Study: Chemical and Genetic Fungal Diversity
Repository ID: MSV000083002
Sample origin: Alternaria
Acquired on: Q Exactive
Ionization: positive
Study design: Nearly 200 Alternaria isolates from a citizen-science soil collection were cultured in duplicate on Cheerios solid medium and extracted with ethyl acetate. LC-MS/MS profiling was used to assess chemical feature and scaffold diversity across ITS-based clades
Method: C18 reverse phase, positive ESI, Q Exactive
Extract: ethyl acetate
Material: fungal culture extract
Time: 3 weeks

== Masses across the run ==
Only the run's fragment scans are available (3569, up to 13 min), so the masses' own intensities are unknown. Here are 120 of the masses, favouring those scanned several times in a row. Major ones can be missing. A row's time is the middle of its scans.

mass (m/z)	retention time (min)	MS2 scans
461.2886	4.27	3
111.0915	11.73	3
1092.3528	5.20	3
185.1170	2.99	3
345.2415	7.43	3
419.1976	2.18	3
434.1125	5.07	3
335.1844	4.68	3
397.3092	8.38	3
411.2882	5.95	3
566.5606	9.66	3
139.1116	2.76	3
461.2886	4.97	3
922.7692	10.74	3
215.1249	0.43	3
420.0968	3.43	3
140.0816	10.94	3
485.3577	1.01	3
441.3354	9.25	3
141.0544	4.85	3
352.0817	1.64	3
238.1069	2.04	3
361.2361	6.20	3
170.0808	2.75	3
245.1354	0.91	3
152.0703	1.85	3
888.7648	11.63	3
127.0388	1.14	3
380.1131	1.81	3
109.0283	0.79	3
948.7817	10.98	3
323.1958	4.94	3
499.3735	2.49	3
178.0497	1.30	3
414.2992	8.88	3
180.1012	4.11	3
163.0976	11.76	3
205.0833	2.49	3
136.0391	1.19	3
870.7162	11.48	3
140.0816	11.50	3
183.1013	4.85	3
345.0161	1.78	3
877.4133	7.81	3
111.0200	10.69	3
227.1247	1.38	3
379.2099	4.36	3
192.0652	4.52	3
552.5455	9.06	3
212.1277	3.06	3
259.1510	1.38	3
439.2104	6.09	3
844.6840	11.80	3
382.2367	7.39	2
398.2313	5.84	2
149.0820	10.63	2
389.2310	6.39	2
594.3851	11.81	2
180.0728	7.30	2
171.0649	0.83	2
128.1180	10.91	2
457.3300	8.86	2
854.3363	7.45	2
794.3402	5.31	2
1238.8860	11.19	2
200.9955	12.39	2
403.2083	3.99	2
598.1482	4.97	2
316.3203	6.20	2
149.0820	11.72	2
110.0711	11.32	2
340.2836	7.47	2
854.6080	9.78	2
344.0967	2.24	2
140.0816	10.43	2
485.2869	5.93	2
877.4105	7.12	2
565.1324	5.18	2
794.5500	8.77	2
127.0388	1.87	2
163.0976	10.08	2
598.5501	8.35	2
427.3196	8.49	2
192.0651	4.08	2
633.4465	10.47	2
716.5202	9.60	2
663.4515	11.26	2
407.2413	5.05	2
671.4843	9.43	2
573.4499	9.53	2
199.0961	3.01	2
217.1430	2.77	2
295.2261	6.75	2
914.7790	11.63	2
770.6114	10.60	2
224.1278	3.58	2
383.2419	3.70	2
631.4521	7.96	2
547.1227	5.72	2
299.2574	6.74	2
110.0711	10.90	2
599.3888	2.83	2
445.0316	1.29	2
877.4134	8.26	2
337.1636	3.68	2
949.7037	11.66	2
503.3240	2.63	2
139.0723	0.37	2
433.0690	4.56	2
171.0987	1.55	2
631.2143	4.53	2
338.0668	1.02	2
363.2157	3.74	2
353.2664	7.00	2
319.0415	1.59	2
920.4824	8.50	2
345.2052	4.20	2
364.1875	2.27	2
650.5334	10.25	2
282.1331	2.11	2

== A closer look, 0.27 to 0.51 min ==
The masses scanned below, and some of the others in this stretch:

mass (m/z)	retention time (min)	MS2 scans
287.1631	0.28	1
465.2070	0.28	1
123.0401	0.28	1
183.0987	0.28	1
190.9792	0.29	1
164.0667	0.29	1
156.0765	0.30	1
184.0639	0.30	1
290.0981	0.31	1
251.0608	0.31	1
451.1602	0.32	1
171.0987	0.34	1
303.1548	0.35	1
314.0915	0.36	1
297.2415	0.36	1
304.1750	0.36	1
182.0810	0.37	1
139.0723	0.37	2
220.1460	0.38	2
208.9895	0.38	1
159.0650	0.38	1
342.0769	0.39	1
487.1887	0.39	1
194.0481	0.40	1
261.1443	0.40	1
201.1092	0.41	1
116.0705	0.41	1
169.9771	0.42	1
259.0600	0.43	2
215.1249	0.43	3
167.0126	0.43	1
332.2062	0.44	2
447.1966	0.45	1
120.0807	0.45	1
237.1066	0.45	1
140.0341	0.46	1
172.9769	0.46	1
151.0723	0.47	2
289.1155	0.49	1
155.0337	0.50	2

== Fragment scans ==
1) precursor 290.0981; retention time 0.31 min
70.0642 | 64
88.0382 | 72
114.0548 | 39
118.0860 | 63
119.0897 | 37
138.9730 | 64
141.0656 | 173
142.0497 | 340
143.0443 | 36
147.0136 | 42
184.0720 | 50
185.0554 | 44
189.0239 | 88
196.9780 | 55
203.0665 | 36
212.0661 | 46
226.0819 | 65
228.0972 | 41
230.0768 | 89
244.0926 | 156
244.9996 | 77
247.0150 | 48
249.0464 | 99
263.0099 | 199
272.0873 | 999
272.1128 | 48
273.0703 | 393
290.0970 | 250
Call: Tentative composition C10H16N3O7+. A better scan would help confirm this. Confidence 0.90.
Peak formulas, by exact mass: 290.0970 = C10H16N3O7+ (precursor); 273.0703 = C10H13N2O7+ (NH3 lost); 272.0873 = C10H14N3O6+ (H2O lost); 244.0926 = C9H14N3O5+ (CH2O2 lost); 230.0768 = C8H12N3O5+ (C2H4O2 lost); 228.0972 = C9H14N3O4+ (CH2O3 lost); 226.0819 = C9H12N3O4+ (CH2O2 + H2O lost); 212.0661 = C8H10N3O4+ (C2H6O3 lost); 185.0554 = C7H9N2O4+ (C3H7NO3 lost); 184.0720 = C7H10N3O3+ (C3H6O4 lost); 142.0497 = C6H8NO3+ (C4H8N2O4 lost); 141.0656 = C6H9N2O2+ (C4H7NO5 lost); 118.0860 = C5H12NO2+ (C5H4N2O5 lost); 88.0382 = C3H6NO2+; 70.0642 = C4H8N+

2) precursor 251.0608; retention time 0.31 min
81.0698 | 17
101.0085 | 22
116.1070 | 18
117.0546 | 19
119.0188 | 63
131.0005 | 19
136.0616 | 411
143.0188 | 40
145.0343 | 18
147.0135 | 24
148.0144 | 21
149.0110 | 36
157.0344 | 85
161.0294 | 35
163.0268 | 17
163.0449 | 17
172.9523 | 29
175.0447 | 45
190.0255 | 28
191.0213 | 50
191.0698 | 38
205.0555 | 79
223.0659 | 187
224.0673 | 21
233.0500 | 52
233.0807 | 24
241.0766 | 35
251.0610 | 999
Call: Neutral losses: H2O to 233.0500, CO to 223.0659, CH2O2 to 205.0555, C5H8O4 to 119.0188.

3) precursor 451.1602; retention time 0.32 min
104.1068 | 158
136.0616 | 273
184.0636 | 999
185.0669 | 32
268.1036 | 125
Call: Low-mass fragments fit 136.0616 C5H6N5+, 104.1068 C5H14NO+.

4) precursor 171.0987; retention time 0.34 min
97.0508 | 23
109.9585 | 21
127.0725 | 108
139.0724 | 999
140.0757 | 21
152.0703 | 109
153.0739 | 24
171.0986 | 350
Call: [M+H]+ of C5H10N6O, probably 2-N-(methoxymethyl)-1,3,5-triazine-2,4,6-triamine, COCNc1nc(N)nc(N)n1. Confidence 0.73. Likely class: Triazines.
Ranked candidates for C5H10N6O [M+H]+: 0.73 2-N-(methoxymethyl)-1,3,5-triazine-2,4,6-triamine, COCNc1nc(N)nc(N)n1; 0.27 not listed

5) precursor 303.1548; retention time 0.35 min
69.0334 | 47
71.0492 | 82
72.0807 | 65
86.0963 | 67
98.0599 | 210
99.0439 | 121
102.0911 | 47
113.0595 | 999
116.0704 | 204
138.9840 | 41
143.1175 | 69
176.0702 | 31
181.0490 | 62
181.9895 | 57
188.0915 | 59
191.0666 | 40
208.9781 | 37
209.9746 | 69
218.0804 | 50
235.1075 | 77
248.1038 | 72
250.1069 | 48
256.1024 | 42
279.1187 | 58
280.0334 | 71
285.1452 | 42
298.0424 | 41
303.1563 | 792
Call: Candidate ion formulas, none certain: C13H23N2O6+ 0.78. The first would be C13H22N2O6 as [M+H]+. If C13H23N2O6+: peaks explained: 250.1069 C13H16NO4+, 235.1075 C12H15N2O3+, 218.0804 C12H12NO3+, 188.0915 C8H14NO4+, 143.1175 C7H15N2O+, 116.0704 C5H10NO2+, 113.0595 C6H9O2+, 102.0911 C5H12NO+, 99.0439 C5H7O2+, 98.0599 C5H8NO+, 86.0963 C5H12N+, 72.0807 C4H10N+, 71.0492 C4H7O+, 69.0334 C4H5O+.

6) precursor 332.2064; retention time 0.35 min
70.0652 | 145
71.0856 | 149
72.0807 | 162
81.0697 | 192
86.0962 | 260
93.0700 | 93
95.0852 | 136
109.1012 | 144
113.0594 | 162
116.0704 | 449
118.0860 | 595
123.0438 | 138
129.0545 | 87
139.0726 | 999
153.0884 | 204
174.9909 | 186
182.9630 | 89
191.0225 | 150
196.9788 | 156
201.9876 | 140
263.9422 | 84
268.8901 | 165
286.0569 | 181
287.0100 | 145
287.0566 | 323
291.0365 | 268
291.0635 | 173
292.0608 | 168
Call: Tentative composition C16H30NO6+. A better scan would help confirm this.

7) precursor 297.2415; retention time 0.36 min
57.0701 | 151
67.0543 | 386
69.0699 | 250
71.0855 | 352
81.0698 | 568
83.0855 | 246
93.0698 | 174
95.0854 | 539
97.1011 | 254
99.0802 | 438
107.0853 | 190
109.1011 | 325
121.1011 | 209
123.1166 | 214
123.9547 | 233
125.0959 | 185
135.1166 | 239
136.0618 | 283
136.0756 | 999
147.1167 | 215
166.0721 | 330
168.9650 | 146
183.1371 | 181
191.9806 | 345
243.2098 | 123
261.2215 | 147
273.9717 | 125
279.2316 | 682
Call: The ion is C18H33O3+. Confidence 1.00.
Peak formulas, by exact mass: 279.2316 = C18H31O2+ (H2O lost); 261.2215 = C18H29O+ (2 H2O lost); 243.2098 = C18H27+ (3 H2O lost); 183.1371 = C11H19O2+ (C7H14O lost); 147.1167 = C11H15+; 135.1166 = C10H15+ (C8H18O3 lost); 125.0959 = C8H13O+ (C10H20O2 lost); 123.1166 = C9H15+ (C9H18O3 lost); 121.1011 = C9H13+ (C9H20O3 lost); 109.1011 = C8H13+ (C10H20O3 lost); 107.0853 = C8H11+ (C10H22O3 lost); 99.0802 = C6H11O+ (C12H22O2 lost); 97.1011 = C7H13+; 95.0854 = C7H11+; 93.0698 = C7H9+; 83.0855 = C6H11+; 81.0698 = C6H9+; 71.0855 = C5H11+; 69.0699 = C5H9+; 67.0543 = C5H7+; 57.0701 = C4H9+

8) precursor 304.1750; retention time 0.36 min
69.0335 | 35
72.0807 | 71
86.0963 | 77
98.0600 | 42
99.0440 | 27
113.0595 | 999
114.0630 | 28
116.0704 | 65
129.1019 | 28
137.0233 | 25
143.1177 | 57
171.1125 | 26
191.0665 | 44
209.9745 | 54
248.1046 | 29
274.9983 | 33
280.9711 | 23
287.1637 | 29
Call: Tentatively C=C(C)C(=O)OCCOCCOCCOC(=O)C(=C)C (C14H22O6, [M+NH4]+). Confidence 0.51.
Ranked candidates for C14H22O6 [M+NH4]+: 0.51 C=C(C)C(=O)OCCOCCOCCOC(=O)C(=C)C; 0.49 not listed
Peak formulas, by exact mass: 113.0595 = C6H9O2+ (C8H17NO4 lost)

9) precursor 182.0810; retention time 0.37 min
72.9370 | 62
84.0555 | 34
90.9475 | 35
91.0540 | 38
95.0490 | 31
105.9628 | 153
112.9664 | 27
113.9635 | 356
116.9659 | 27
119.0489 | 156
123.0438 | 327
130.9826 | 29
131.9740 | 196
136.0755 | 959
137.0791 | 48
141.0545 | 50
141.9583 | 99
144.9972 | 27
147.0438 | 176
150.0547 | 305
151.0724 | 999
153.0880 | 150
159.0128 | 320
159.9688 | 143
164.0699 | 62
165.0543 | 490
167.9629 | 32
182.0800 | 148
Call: The ion is C9H12NO3+. Confidence 1.00.
Peak formulas, by exact mass: 182.0800 = C9H12NO3+ (precursor); 165.0543 = C9H9O3+ (NH3 lost); 164.0699 = C9H10NO2+ (H2O lost); 150.0547 = C8H8NO2+ (CH4O lost); 147.0438 = C9H7O2+ (H2O + NH3 lost); 141.0545 = C7H9O3+ (C2H3N lost); 136.0755 = C8H10NO+ (CH2O2 lost); 123.0438 = C7H7O2+ (C2H5NO lost); 119.0489 = C8H7O+ (CH5NO2 lost)

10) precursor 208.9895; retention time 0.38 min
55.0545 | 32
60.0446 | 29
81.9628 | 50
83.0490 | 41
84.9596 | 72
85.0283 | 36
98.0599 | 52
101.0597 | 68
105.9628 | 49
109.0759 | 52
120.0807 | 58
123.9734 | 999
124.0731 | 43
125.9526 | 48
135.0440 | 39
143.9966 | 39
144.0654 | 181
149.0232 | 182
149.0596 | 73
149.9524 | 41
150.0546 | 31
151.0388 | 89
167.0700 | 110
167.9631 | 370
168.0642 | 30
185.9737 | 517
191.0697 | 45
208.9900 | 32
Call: Likely calcium adduct ion: CaC3H9N2O4S+. Confidence 0.58.

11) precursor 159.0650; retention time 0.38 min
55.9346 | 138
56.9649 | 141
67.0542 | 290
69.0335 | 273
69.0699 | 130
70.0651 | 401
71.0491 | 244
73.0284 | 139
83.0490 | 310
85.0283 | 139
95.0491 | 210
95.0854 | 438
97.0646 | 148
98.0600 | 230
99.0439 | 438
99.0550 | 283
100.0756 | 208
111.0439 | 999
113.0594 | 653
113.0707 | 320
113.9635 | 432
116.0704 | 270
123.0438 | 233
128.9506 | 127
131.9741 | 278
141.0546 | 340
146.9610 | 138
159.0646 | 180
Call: Neutral losses: H2O to 141.0546, 2 H2O to 123.0438, CH2O2 to 113.0594, C2H4O2 to 99.0439. Low-mass fragments fit 141.0546 C7H9O3+, 113.0707 C5H9N2O+, 113.0594 C6H9O2+, 111.0439 C6H7O2+, 99.0550 C4H7N2O+, 99.0439 C5H7O2+, 98.0600 C5H8NO+, 97.0646 C6H9O+, 95.0491 C6H7O+, 85.0283 C4H5O2+, 83.0490 C5H7O+, 73.0284 C3H5O2+, 71.0491 C4H7O+, 69.0699 C5H9+, 69.0335 C4H5O+, 67.0542 C5H7+.

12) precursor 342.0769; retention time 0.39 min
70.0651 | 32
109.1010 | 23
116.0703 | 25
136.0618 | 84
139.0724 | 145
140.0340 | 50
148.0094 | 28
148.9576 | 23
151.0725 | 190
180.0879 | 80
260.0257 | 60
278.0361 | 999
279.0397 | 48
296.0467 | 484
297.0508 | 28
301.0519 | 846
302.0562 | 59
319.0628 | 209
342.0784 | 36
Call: Low-mass fragments fit 140.0340 C6H6NO3+, 136.0618 C5H6N5+.

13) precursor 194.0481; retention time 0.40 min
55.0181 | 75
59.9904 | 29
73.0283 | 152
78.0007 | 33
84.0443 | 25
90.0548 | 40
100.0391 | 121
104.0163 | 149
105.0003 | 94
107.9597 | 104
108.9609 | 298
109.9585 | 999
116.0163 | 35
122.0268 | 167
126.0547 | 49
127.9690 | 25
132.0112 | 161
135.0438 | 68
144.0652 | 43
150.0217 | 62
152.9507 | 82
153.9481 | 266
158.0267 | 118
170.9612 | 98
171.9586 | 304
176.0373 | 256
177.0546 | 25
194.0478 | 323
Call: Neutral losses: H2O to 176.0373, 2 H2O to 158.0267. Low-mass fragments fit 100.0391 C4H6NO2+, 73.0283 C3H5O2+, 55.0181 C3H3O+.

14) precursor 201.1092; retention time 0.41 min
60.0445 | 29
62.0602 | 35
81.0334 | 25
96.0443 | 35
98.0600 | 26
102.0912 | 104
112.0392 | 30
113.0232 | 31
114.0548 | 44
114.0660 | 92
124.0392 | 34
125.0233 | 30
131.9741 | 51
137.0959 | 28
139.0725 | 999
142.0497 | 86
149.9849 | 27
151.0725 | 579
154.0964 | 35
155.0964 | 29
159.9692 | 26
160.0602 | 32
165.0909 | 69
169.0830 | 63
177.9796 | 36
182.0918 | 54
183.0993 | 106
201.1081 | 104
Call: C6H13N6O2+; most likely C6H12N6O2 as [M+H]+. No structure assigned. A better scan would help confirm this. Confidence 0.76.
Ranked candidates for C6H12N6O2 [M+H]+: 0.17 COCNc1nc(N)nc(NCO)n1; 0.83 not listed
Peak formulas, by exact mass: 201.1081 = C6H13N6O2+ (precursor); 183.0993 = C6H11N6O+ (H2O lost); 114.0660 = C4H8N3O+ (C2H5N3O lost)

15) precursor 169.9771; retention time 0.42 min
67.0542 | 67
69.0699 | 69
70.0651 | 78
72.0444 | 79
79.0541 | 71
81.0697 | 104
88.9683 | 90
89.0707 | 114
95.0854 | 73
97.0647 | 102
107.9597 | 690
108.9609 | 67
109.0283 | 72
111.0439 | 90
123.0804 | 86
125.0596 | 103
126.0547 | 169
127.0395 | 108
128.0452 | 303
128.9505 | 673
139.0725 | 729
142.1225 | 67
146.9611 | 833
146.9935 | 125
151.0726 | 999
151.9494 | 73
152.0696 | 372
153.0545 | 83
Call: Likely iron adduct ion: FeC4H6N2O2+. A better scan would help confirm this. Confidence 0.86.

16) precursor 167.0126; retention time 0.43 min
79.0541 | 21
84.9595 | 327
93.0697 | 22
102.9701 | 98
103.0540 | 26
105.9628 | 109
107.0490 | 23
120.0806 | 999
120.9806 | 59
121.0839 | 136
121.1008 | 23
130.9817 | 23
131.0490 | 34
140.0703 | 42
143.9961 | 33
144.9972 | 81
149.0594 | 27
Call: Likely calcium adduct ion: CaC5H7N2O2+. A better scan would help confirm this. Confidence 0.84.

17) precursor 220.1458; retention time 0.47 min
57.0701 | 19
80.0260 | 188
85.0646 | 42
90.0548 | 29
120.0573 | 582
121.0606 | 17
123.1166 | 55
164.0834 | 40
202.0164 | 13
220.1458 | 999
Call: C11H23ClNO+; most likely C11H22ClNO as [M+H]+. No structure assigned. Confidence 0.80. Likely class: Piperidines.
Ranked candidates for C11H22ClNO [M+H]+: 0.18 CC1(C)CC(O)CC(C)(C)N1CCCl (in silico); 0.82 not listed
Peak formulas, by exact mass: 220.1458 = C11H23ClNO+ (precursor); 164.0834 = C7H15ClNO+ (C4H8 lost); 123.1166 = C9H15+; 120.0573 = C5H11ClN+ (C6H12O lost); 85.0646 = C5H9O+ (C6H14ClN lost); 80.0260 = C2H7ClN+ (C9H16O lost)

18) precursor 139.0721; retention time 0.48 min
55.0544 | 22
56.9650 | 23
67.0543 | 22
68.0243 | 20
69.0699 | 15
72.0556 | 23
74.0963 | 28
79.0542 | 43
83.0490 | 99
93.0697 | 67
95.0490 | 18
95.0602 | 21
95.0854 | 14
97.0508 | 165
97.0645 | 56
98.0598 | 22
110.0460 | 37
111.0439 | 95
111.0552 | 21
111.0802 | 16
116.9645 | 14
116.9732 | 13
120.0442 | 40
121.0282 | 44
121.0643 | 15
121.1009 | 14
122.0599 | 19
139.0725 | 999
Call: The ion is C4H7N6+. A better scan would help confirm this.

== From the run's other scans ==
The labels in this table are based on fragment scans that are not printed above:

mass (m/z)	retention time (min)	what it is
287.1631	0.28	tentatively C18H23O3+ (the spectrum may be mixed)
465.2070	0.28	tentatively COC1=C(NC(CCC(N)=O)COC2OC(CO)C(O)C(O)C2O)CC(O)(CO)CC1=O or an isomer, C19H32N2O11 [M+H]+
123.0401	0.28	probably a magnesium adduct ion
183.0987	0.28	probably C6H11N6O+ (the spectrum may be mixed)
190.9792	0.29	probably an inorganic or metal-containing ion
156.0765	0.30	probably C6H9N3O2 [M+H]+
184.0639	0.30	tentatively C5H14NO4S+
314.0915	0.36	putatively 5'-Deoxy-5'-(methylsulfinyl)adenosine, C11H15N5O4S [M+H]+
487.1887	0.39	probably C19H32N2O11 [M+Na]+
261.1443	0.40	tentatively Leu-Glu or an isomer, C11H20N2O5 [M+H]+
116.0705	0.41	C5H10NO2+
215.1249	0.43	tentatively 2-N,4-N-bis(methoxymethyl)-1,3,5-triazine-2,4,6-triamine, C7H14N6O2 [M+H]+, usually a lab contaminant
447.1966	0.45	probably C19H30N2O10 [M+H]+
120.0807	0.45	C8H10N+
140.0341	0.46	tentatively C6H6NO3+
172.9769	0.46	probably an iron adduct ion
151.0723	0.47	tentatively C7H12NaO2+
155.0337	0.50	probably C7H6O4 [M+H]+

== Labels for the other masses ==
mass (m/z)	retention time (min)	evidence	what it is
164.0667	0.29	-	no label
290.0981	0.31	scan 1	tentatively C10H16N3O7+
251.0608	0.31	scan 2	no label
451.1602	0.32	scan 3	no label
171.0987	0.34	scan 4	likely 2-N-(methoxymethyl)-1,3,5-triazine-2,4,6-triamine, C5H10N6O [M+H]+
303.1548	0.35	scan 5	no label
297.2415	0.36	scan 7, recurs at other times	C18H33O3+ (perhaps background, or a peak's tail)
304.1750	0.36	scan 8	tentatively C=C(C)C(=O)OCCOCCOCCOC(=O)C(=C)C, C14H22O6 [M+NH4]+, usually a lab contaminant
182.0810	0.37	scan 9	C9H12NO3+
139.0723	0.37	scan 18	probably C4H7N6+
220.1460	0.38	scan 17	probably C11H22ClNO [M+H]+
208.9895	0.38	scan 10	probably a calcium adduct ion
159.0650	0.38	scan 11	no label
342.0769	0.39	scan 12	no label
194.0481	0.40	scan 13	no label
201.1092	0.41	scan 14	probably C6H12N6O2 [M+H]+
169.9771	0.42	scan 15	probably an iron adduct ion
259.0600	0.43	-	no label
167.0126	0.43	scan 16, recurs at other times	probably a calcium adduct ion (perhaps background, or a peak's tail)
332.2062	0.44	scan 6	tentatively C16H30NO6+
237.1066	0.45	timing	probably [M+Na]+ of the molecule that gives 215.1249 (C7H14N6O2), usually a lab contaminant
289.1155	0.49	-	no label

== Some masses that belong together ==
- At 0.43 min, 2 masses probably come from one molecule, tentatively 2-N,4-N-bis(methoxymethyl)-1,3,5-triazine-2,4,6-triamine (C7H14N6O2), usually a lab contaminant: 215.1249 [M+H]+ and 237.1066 [M+Na]+.